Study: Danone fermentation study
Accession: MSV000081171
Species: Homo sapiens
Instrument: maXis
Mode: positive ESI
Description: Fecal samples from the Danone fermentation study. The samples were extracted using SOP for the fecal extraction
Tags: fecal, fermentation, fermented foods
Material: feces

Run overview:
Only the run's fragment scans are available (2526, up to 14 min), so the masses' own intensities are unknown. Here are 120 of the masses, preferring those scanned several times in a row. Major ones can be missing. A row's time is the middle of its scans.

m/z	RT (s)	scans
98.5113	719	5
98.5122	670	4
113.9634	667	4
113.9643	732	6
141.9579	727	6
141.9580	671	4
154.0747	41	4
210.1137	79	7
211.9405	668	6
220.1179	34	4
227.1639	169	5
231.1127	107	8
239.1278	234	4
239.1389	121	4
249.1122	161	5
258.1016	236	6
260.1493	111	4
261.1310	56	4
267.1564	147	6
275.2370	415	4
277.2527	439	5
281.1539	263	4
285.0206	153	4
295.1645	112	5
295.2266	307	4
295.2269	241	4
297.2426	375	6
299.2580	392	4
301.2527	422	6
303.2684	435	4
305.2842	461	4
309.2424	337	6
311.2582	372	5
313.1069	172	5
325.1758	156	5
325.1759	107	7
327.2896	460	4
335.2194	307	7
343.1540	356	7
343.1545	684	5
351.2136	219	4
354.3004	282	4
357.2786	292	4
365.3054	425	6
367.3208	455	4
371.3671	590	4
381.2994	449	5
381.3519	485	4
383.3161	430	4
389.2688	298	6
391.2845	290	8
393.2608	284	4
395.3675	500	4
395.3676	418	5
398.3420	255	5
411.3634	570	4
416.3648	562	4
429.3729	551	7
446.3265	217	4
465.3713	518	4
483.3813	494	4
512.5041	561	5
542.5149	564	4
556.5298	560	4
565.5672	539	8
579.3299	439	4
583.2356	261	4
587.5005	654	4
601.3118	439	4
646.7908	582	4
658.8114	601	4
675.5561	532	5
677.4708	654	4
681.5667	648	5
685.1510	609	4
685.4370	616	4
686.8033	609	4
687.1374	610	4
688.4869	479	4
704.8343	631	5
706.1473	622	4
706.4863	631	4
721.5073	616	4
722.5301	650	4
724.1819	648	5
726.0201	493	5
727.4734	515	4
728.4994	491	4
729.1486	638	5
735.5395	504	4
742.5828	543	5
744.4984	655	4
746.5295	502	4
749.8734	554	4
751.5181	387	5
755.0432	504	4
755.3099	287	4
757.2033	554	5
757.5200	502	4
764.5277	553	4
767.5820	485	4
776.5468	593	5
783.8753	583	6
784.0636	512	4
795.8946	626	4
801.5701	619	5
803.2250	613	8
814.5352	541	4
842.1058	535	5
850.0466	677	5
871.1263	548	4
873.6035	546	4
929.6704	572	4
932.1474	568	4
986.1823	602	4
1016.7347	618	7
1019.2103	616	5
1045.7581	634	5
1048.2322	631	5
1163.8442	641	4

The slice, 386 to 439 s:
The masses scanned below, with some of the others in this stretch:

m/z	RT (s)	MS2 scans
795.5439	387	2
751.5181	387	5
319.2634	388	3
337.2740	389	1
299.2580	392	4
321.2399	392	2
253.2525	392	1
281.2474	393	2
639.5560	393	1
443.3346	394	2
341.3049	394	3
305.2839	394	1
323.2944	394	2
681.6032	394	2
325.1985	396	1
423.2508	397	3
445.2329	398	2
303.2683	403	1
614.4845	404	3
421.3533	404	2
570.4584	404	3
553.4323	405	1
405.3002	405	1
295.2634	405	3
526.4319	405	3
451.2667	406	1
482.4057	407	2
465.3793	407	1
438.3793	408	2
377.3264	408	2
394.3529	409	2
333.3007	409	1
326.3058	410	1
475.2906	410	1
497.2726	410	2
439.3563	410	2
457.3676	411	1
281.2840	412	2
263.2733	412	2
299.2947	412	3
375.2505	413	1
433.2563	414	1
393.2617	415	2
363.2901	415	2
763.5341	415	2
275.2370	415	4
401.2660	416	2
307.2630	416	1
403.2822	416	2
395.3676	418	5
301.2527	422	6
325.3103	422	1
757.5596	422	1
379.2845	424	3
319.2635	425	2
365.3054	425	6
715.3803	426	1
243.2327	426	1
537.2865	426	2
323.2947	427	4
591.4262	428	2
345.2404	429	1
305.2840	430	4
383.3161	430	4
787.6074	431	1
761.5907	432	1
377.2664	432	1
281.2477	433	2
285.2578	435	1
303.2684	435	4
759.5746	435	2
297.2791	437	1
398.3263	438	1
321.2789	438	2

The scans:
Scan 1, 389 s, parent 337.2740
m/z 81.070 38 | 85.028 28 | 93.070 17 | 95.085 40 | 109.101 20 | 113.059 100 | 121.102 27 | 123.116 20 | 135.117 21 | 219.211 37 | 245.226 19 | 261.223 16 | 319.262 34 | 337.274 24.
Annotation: Ion formula C21H37O3+; adduct and structure open.
Peaks:
  337.274: precursor
  319.262: C21H35O2+ loss of H2O
  245.226: C18H29+ loss of C3H8O3
  219.211: C16H27+
  135.117: C10H15+
  123.116: C9H15+
  121.102: C9H13+
  113.059: C6H9O2+
  109.101: C8H13+
  95.085: C7H11+
  93.070: C7H9+
  85.028: C4H5O2+
  81.070: C6H9+
Ranked candidates for C21H36O3 [M+H]+:
  CCCCCC=CCC=CCCCCCC=CC(=O)CC(O)CO (in silico), p=0.14
  CCCCCCCCC=CC=C(C)C1CCCC(CC(=O)OC)O1, p=0.03
  not listed, p=0.83

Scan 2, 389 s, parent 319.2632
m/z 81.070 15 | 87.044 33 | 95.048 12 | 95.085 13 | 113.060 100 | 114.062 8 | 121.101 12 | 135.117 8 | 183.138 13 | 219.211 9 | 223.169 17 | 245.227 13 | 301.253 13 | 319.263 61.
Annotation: Ion formula C21H35O2+; adduct and structure open.
Peaks:
  319.263: precursor
  301.253: C21H33O+ loss of H2O
  245.227: C18H29+ loss of C3H6O2
  223.169: C14H23O2+ loss of C7H12
  219.211: C16H27+
  183.138: C11H19O2+
  135.117: C10H15+
  121.101: C9H13+
  113.060: C6H9O2+
  95.085: C7H11+
  95.048: C6H7O+
  87.044: C4H7O2+
  81.070: C6H9+

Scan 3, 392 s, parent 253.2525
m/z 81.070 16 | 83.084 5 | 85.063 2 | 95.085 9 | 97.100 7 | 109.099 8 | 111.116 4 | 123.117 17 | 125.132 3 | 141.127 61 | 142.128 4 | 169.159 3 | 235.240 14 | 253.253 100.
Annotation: C17H33O+; most likely C17H32O as [M+H]+. No structure assigned.
Peaks:
  253.253: precursor
  169.159: C11H21O+ loss of C6H12
  141.127: C9H17O+
  125.132: C9H17+
  123.117: C9H15+
  111.116: C8H15+
  95.085: C7H11+
  81.070: C6H9+

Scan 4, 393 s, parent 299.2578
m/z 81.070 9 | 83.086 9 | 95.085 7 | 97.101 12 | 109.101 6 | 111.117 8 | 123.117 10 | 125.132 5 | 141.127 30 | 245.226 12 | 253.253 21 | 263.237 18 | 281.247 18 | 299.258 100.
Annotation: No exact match. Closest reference: FA 18:2 ([M+H]+ 281.2475), shifted by +18.0106 (+H2O). Ion formula C18H35O3+. The link is tentative.
Peaks:
  299.258: precursor
  281.247: C18H33O2+ loss of H2O
  263.237: C18H31O+ loss of 2 H2O
  245.226: C18H29+ loss of 3 H2O
  141.127: C9H17O+
  125.132: C9H17+
  123.117: C9H15+
  111.117: C8H15+
  109.101: C8H13+
  97.101: C7H13+
  95.085: C7H11+
  83.086: C6H11+
  81.070: C6H9+

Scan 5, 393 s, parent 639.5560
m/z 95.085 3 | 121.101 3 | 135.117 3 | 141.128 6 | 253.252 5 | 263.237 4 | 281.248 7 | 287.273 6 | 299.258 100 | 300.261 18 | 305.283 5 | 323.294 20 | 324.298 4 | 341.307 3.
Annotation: Tentative formulas, best first: C39H75O6+ 0.78. The first would be C39H74O6 as [M+H]+. If C39H75O6+: peaks explained: 323.294 C21H39O2+, 305.283 C21H37O+, 299.258 C18H35O3+, 287.273 C21H35+, 281.248 C18H33O2+, 253.252 C17H33O+, 141.128 C9H17O+. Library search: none.

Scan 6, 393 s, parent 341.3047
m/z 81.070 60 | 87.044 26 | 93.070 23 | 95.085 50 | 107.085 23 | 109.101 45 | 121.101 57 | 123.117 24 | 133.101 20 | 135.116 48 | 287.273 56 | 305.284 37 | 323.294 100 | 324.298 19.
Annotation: C21H41O3+; most likely C21H40O3 as [M+H]+. No structure assigned.
Peaks:
  323.294: C21H39O2+ loss of H2O
  305.284: C21H37O+ loss of 2 H2O
  287.273: C21H35+ loss of 3 H2O
  135.116: C10H15+
  133.101: C10H13+
  123.117: C9H15+
  121.101: C9H13+
  109.101: C8H13+
  107.085: C8H11+
  95.085: C7H11+
  93.070: C7H9+
  87.044: C4H7O2+
  81.070: C6H9+
Ranked candidates for C21H40O3 [M+H]+:
  henicosa-12,15-diene-1,2,4-triol, CCCCCC=CCC=CCCCCCCCC(O)CC(O)CO, p=0.27
  henicosa-12,15-diene-1,2,3-triol, CCCCCC=CCC=CCCCCCCCCC(O)C(O)CO, p=0.05
  not listed, p=0.68

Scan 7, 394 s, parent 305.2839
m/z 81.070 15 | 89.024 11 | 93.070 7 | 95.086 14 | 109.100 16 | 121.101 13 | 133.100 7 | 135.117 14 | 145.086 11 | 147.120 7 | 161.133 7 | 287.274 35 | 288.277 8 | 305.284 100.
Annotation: Elutes with scan 6, and the two masses fit one molecule, C21H40O3, as [M+H]+ there and [M+H-2H2O]+ here. Without that clue: A weak lead: FA 21:2, C21H38O2, [M+H-H2O]+.
Peaks:
  305.284: precursor
  287.274: C21H35+ loss of H2O
  135.117: C10H15+
  121.101: C9H13+
  109.100: C8H13+
  95.086: C7H11+
  93.070: C7H9+
  81.070: C6H9+

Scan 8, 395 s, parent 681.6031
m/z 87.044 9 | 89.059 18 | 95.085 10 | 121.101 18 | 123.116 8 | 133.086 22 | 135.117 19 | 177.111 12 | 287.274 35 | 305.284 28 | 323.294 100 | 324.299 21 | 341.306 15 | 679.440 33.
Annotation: Comes out with scan 6, and together they fit one molecule, C21H40O3, as [M+H]+ there and [2M+H]+ here. So this ion is probably C42H81O6+.
Peaks:
  341.306: C21H41O3+
  323.294: C21H39O2+
  305.284: C21H37O+
  287.274: C21H35+
  135.117: C10H15+
  123.116: C9H15+
  121.101: C9H13+
  95.085: C7H11+
  87.044: C4H7O2+

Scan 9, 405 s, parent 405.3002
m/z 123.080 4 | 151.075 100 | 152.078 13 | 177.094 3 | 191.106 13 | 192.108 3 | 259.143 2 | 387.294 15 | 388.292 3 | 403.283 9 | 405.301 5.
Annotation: Tentative composition C25H41O4+. This scan alone may not settle the call.
Peaks:
  405.301: precursor
  191.106: C12H15O2+
  151.075: C9H11O2+
Ranked candidates for C25H40O4 [M+H]+:
  11'-Carboxy-gamma-chromanol, Cc1c(O)cc2c(c1C)OC(C)(CCCC(C)CCCC(C)CCC(=O)O)CC2, p=0.16
  CCCCCCC(C)(C)c1cc(O)c2c(c1)OC(C)(CO)C1CCC(CO)CC21, p=0.04
  not listed, p=0.80

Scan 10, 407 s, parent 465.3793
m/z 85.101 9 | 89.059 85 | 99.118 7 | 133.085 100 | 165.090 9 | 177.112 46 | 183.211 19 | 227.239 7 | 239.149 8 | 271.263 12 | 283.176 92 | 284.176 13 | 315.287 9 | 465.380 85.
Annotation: C25H53O7+; most likely C25H52O7 as [M+H]+. No structure assigned.
Peaks:
  465.380: precursor
  315.287: C19H39O3+
  283.176: C12H27O7+
  271.263: C17H35O2+
  239.149: C10H23O6+
  183.211: C13H27+
  165.090: C10H13O2+
  85.101: C6H13+
Ranked candidates for C25H52O7 [M+H]+:
  CCCCCCCCCCCCCOCCOCCOCCOCCOCCOCCO, p=0.34
  CC(C)CCCCCCCCCCOCCOCCOCCOCCOCCOCCO, p=0.13
  not listed, p=0.53

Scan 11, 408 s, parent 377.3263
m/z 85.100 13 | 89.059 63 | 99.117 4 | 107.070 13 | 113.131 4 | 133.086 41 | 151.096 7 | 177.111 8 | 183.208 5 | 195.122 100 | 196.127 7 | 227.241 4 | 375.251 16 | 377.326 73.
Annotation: C21H45O5+; most likely C21H44O5 as [M+H]+. No structure assigned. Class: Organooxygen compounds.
Peaks:
  377.326: precursor
  195.122: C8H19O5+
  151.096: C6H15O4+
  107.070: C4H11O3+
  85.100: C6H13+
Ranked candidates for C21H44O5 [M+H]+:
  2-[2-[2-(2-tridecoxyethoxy)ethoxy]ethoxy]ethanol, CCCCCCCCCCCCCOCCOCCOCCOCCO, p=0.43
  2-[2-[2-[2-(11-methyldodecoxy)ethoxy]ethoxy]ethoxy]ethanol, CC(C)CCCCCCCCCCOCCOCCOCCOCCO, p=0.05
  not listed, p=0.52

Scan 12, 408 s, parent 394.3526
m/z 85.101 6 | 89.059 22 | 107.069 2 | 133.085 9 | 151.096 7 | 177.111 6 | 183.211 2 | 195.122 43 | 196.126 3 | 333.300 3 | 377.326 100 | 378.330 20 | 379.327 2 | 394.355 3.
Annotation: Comes out with scan 11, and together they fit one molecule, C21H44O5, as [M+H]+ there and [M+NH4]+ here. So this ion is probably C21H48NO5+.
Peaks:
  394.355: precursor
  377.326: C21H45O5+ loss of NH3
  195.122: C8H19O5+
  151.096: C6H15O4+
  85.101: C6H13+
Ranked candidates for C21H44O5 [M+NH4]+:
  2-[2-[2-(2-tridecoxyethoxy)ethoxy]ethoxy]ethanol, CCCCCCCCCCCCCOCCOCCOCCOCCO, p=0.26
  2-[2-[2-[2-(11-methyldodecoxy)ethoxy]ethoxy]ethoxy]ethanol, CC(C)CCCCCCCCCCOCCOCCOCCOCCO, p=0.03
  not listed, p=0.71

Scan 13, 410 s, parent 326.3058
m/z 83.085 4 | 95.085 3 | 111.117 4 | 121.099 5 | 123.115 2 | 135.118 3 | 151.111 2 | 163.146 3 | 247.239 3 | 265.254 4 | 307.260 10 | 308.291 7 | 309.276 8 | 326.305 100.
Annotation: Ion formula C20H40NO2+; adduct and structure open.

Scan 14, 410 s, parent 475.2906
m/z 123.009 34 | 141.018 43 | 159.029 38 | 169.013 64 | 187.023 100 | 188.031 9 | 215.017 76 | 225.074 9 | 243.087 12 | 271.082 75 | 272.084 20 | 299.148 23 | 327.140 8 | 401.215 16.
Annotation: C24H43O9+; most likely C24H42O9 as [M+H]+. No structure assigned. Class: Carboxylic acids and derivatives.
Peaks:
  401.215: C20H33O8+ loss of C4H10O
  299.148: C15H23O6+
  243.087: C11H15O6+
  225.074: C11H13O5+
  215.017: C8H7O7+
  187.023: C7H7O6+
  169.013: C7H5O5+
  159.029: C6H7O5+
  141.018: C6H5O4+
Ranked candidates for C24H42O9 [M+H]+:
  CCCCOC(=O)CC(C(=O)OCCCC)C(C(=O)OCCCC)C(O)C(=O)OCCCC (in silico), p=0.15
  not listed, p=0.85

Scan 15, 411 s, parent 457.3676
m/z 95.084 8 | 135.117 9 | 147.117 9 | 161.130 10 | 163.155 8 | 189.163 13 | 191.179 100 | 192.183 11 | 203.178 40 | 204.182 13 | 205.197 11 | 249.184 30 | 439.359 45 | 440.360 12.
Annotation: Tentatively Oleanolic acid, CC1(C)CCC2(C(=O)O)CCC3(C)C(=CCC4C5(C)CCC(O)C(C)(C)C5CCC43C)C2C1 or a related isomer (C30H48O3, [M+H]+).
Peaks:
  439.359: C30H47O2+ loss of H2O
  249.184: C16H25O2+
  203.178: C15H23+
  191.179: C14H23+
  189.163: C14H21+
  147.117: C11H15+
  135.117: C10H15+
Ranked candidates for C30H48O3 [M+H]+:
  Oleanolic acid, CC1(C)CCC2(C(=O)O)CCC3(C)C(=CCC4C5(C)CCC(O)C(C)(C)C5CCC43C)C2C1, p=0.20
  Ursolic acid, CC1CCC2(C(=O)O)CCC3(C)C(=CCC4C5(C)CCC(O)C(C)(C)C5CCC43C)C2C1C, p=0.12
  Katonic acid, CC1(C(=O)O)CCC2(C)CCC3(C)C(=CCC4C5(C)CCC(O)C(C)(C)C5CCC43C)C2C1, p=0.07
  Ursolic acid (Malol), CC1CC(C(=O)O)C2CCC3(C)C(=CCC4C5(C)CCC(O)C(C)(C)C5CCC43C)C2C1C, p=0.05
  Oleanolic Acid (Caryophyllin), CC1(C)CC(C(=O)O)C2CCC3(C)C(=CCC4C5(C)CCC(O)C(C)(C)C5CCC43C)C2C1, p=0.05
  not listed, p=0.51

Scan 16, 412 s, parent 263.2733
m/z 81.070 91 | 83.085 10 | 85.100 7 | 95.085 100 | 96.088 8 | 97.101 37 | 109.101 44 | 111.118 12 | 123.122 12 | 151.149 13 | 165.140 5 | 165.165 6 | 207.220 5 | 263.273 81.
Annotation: Ion formula C19H35+; adduct and structure open.
Peaks:
  263.273: precursor
  111.118: C8H15+
  109.101: C8H13+
  97.101: C7H13+
  95.085: C7H11+
  83.085: C6H11+
  81.070: C6H9+

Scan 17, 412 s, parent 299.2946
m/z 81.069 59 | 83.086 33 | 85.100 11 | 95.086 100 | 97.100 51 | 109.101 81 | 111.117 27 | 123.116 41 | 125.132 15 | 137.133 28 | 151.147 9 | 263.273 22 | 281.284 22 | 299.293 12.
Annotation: Ion formula C19H39O2+; adduct and structure open.
Peaks:
  299.293: precursor
  281.284: C19H37O+ loss of H2O
  263.273: C19H35+ loss of 2 H2O
  137.133: C10H17+
  125.132: C9H17+
  123.116: C9H15+
  111.117: C8H15+
  109.101: C8H13+
  97.100: C7H13+
  95.086: C7H11+
  83.086: C6H11+
  81.069: C6H9+

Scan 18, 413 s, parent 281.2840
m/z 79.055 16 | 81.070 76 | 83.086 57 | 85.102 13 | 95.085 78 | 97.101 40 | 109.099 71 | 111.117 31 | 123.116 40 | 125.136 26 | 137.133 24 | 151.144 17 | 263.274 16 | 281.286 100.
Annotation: Losses from the precursor: H2O to 263.274. Low-mass fragments fit 137.133 C10H17+, 123.116 C9H15+, 111.117 C8H15+, 97.101 C7H13+, 95.085 C7H11+, 83.086 C6H11+, 81.070 C6H9+, 79.055 C6H7+. Formula: undetermined. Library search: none.

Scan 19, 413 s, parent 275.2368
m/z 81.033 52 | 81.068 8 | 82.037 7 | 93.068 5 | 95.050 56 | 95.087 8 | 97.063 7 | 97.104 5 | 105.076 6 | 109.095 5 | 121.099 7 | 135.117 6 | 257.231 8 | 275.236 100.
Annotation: C19H31O+; most likely C19H30O as [M+H]+. No structure assigned.
Peaks:
  275.236: precursor
  135.117: C10H15+
  95.050: C6H7O+
  81.033: C5H5O+
Ranked candidates for C19H30O [M+H]+:
  Androstenol, CC12C=CCC1C1CCC3CC(O)CCC3(C)C1CC2, p=0.47
  not listed, p=0.53

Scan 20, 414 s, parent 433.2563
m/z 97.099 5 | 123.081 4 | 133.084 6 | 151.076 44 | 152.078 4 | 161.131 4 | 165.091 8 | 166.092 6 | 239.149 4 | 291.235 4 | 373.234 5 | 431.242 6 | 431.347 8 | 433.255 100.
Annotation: Tentative composition C21H33N6O4+. This spectrum alone may not be enough to confirm it.

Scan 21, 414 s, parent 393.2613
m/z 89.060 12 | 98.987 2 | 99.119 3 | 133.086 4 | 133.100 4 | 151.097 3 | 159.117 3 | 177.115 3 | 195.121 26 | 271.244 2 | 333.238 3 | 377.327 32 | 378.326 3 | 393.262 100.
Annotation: Tentative composition C23H37O5+. This scan alone may not settle the call.
Peaks:
  195.121: C8H19O5+
  159.117: C12H15+
  151.097: C6H15O4+
  133.100: C10H13+

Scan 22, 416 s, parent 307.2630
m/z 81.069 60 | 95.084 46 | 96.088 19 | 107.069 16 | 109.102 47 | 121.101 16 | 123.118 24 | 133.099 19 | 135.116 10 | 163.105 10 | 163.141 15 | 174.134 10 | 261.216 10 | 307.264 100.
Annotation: Ion formula C20H35O2+; adduct and structure open.

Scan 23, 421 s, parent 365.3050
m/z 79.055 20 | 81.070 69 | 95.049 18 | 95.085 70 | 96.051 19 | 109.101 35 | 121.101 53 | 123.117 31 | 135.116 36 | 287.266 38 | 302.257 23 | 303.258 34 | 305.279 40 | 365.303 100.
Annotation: Ion formula C23H41O3+; adduct and structure open.
Peaks:
  365.303: precursor
  123.117: C9H15+
  121.101: C9H13+
  109.101: C8H13+
  95.085: C7H11+
  95.049: C6H7O+
  81.070: C6H9+

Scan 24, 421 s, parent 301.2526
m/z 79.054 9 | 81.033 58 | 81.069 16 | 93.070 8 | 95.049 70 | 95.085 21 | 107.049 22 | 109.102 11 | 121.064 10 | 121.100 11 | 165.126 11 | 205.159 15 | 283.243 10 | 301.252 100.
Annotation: Ion formula C21H33O+; adduct and structure open.
Peaks:
  301.252: precursor
  205.159: C14H21O+ loss of C7H12
  121.100: C9H13+
  121.064: C8H9O+
  109.102: C8H13+
  107.049: C7H7O+
  95.085: C7H11+
  95.049: C6H7O+
  93.070: C7H9+
  81.069: C6H9+
  81.033: C5H5O+
  79.054: C6H7+

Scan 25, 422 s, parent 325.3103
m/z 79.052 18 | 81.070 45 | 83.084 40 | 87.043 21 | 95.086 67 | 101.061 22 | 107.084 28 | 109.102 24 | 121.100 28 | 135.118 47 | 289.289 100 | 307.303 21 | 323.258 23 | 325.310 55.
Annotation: Ion formula C21H41O2+; adduct and structure open.
Peaks:
  325.310: precursor
  289.289: C21H37+ loss of 2 H2O
  121.100: C9H13+
  109.102: C8H13+
  95.086: C7H11+
  87.043: C4H7O2+
  83.084: C6H11+
  81.070: C6H9+

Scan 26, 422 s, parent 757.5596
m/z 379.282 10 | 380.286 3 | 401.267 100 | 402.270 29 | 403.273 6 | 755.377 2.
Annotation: Tentative composition C46H77O8+. Another ion of the same compound would help confirm this.
Peaks:
  401.267: C25H37O4+
  379.282: C23H39O4+

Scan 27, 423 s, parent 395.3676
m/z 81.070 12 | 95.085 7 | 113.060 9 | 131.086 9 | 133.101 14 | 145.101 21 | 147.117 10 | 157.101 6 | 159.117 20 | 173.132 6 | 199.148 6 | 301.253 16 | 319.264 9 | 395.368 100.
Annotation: Ion formula C29H47+; adduct and structure open.
Peaks:
  395.368: precursor
  199.148: C15H19+
  173.132: C13H17+
  159.117: C12H15+
  157.101: C12H13+
  147.117: C11H15+
  145.101: C11H13+
  133.101: C10H13+
  131.086: C10H11+
  95.085: C7H11+
  81.070: C6H9+

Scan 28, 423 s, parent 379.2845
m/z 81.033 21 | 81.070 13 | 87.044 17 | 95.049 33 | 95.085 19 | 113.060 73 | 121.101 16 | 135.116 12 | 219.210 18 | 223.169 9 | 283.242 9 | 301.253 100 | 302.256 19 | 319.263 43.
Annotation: Ion formula C23H39O4+; adduct and structure open.
Peaks:
  319.263: C21H35O2+ loss of C2H4O2
  301.253: C21H33O+ loss of C2H6O3
  283.242: C21H31+
  223.169: C14H23O2+
  219.210: C16H27+
  135.116: C10H15+
  121.101: C9H13+
  113.060: C6H9O2+
  95.085: C7H11+
  95.049: C6H7O+
  87.044: C4H7O2+
  81.070: C6H9+
  81.033: C5H5O+

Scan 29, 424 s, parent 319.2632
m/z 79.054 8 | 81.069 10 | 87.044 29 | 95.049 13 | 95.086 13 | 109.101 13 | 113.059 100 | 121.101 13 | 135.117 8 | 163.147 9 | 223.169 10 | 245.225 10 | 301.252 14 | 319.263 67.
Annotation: Ion formula C21H35O2+; adduct and structure open.
Peaks:
  319.263: precursor
  301.252: C21H33O+ loss of H2O
  245.225: C18H29+ loss of C3H6O2
  223.169: C14H23O2+ loss of C7H12
  163.147: C12H19+
  135.117: C10H15+
  121.101: C9H13+
  113.059: C6H9O2+
  109.101: C8H13+
  95.086: C7H11+
  95.049: C6H7O+
  87.044: C4H7O2+
  81.069: C6H9+
  79.054: C6H7+

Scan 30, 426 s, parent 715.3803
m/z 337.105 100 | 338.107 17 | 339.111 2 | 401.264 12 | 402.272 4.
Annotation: Tentative formulas, best first: C38H55N2O11+ 0.08. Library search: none.

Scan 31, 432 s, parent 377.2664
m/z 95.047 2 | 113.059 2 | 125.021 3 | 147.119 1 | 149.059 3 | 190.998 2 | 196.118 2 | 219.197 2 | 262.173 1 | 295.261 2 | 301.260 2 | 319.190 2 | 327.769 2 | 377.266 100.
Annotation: Tentative composition C21H38NaO4+.

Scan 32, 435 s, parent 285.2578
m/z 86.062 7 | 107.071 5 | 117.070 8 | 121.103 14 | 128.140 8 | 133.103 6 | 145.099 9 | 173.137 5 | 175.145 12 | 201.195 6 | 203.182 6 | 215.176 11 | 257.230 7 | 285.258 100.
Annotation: Tentative composition C21H33+.

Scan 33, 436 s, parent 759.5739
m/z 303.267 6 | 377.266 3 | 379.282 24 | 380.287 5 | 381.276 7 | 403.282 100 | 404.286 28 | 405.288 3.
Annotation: Tentative formulas, best first: C41H79N2O10+ 0.10. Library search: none.

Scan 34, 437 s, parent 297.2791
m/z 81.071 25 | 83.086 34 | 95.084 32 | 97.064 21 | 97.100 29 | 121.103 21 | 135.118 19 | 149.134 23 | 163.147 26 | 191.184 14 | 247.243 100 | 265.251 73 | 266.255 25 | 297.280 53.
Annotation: Ion formula C19H37O2+; adduct and structure open. This scan alone may not settle the call.

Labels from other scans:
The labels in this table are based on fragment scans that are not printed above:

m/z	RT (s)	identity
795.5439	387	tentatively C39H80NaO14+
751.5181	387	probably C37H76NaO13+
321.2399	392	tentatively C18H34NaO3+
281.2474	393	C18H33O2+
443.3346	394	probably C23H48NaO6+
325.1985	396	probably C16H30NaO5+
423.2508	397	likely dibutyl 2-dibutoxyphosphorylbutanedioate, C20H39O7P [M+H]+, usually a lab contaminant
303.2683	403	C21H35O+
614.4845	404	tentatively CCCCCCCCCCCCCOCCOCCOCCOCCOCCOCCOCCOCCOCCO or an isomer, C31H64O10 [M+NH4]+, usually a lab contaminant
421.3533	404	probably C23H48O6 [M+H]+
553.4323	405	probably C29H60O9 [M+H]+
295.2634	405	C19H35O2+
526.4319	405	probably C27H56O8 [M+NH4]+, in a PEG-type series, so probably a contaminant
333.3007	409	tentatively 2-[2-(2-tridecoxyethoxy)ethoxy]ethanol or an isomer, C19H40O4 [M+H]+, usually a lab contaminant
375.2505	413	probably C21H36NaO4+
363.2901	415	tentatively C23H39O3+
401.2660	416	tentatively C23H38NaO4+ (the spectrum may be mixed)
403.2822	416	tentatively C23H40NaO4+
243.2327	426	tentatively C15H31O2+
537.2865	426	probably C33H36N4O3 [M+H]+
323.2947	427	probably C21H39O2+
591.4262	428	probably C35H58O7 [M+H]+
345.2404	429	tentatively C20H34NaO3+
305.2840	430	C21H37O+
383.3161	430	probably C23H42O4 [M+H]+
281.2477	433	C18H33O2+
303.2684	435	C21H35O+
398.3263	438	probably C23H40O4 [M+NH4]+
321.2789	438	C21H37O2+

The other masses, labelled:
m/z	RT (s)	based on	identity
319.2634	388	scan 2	C21H35O2+
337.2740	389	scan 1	C21H37O3+
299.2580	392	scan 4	C18H35O3+
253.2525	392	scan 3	probably C17H32O [M+H]+
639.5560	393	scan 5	unknown
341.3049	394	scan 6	probably C21H40O3 [M+H]+
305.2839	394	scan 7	tentatively FA 21:2, C21H38O2 [M+H-H2O]+
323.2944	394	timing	probably [M+H]+ of the molecule that gives 305.2839 (tentatively FA 21:2)
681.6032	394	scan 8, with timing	probably [2M+H]+ of the molecule that gives 341.3049 (C21H40O3)
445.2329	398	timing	probably [M+Na]+ of the molecule that gives 423.2508 (likely dibutyl 2-dibutoxyphosphorylbutanedioate), usually a lab contaminant
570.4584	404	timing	probably [M+NH4]+ of the molecule that gives 553.4323 (C29H60O9)
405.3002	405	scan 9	tentatively C25H41O4+
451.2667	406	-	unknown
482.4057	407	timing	probably [M+NH4]+ of the molecule that gives 465.3793 (C25H52O7)
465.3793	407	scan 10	probably C25H52O7 [M+H]+
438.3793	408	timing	probably [M+NH4]+ of the molecule that gives 421.3533 (C23H48O6)
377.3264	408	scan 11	probably C21H44O5 [M+H]+
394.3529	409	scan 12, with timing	probably [M+NH4]+ of the molecule that gives 377.3264 (C21H44O5)
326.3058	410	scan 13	probably C20H40NO2+
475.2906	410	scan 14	probably C24H42O9 [M+H]+
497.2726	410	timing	probably [M+Na]+ of the molecule that gives 475.2906 (C24H42O9)
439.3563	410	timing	probably [M+H-H2O]+ of the molecule that gives 457.3676 (tentatively Oleanolic acid or an isomer)
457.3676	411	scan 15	tentatively Oleanolic acid or an isomer, C30H48O3 [M+H]+
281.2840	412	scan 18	unknown
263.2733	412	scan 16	C19H35+
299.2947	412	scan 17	C19H39O2+
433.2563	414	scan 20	tentatively C21H33N6O4+
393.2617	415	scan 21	tentatively C23H37O5+
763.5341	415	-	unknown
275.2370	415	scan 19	probably C19H30O [M+H]+
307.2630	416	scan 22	probably C20H35O2+
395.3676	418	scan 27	C29H47+
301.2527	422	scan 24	C21H33O+
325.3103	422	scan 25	C21H41O2+
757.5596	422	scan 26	tentatively C46H77O8+
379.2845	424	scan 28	C23H39O4+
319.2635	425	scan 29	C21H35O2+
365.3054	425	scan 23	C23H41O3+
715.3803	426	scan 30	unknown
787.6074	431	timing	probably [2M+Na]+ of the molecule that gives 383.3161 (C23H42O4)
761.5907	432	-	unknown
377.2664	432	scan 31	tentatively C21H38NaO4+
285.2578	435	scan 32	tentatively C21H33+
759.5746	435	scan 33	unknown
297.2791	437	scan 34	probably C19H37O2+

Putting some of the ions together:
- At 394 s, 2 masses probably come from one molecule, C21H40O3: 341.3049 [M+H]+ and 681.6032 [2M+H]+.
- At 394 s, 2 masses probably come from one molecule, tentatively FA 21:2 (C21H38O2): 305.2839 [M+H-H2O]+ and 323.2944 [M+H]+.
- At 397 s, 2 masses probably come from one molecule, likely dibutyl 2-dibutoxyphosphorylbutanedioate (C20H39O7P), usually a lab contaminant: 423.2508 [M+H]+ and 445.2329 [M+Na]+.
- At 404 s, 2 masses probably come from one molecule, C23H48O6: 421.3533 [M+H]+ and 438.3793 [M+NH4]+.
- At 405 s, 2 masses probably come from one molecule, C29H60O9: 553.4323 [M+H]+ and 570.4584 [M+NH4]+.
- At 407 s, 2 masses probably come from one molecule, C25H52O7: 465.3793 [M+H]+ and 482.4057 [M+NH4]+.
- At 408 s, 2 masses probably come from one molecule, C21H44O5: 377.3264 [M+H]+ and 394.3529 [M+NH4]+.
- At 410 s, 2 masses probably come from one molecule, C24H42O9: 475.2906 [M+H]+ and 497.2726 [M+Na]+.
- At 411 s, 2 masses probably come from one molecule, tentatively Oleanolic acid or an isomer (C30H48O3): 457.3676 [M+H]+ and 439.3563 [M+H-H2O]+.
- At 430 s, 2 masses probably come from one molecule, C23H42O4: 383.3161 [M+H]+ and 787.6074 [2M+Na]+.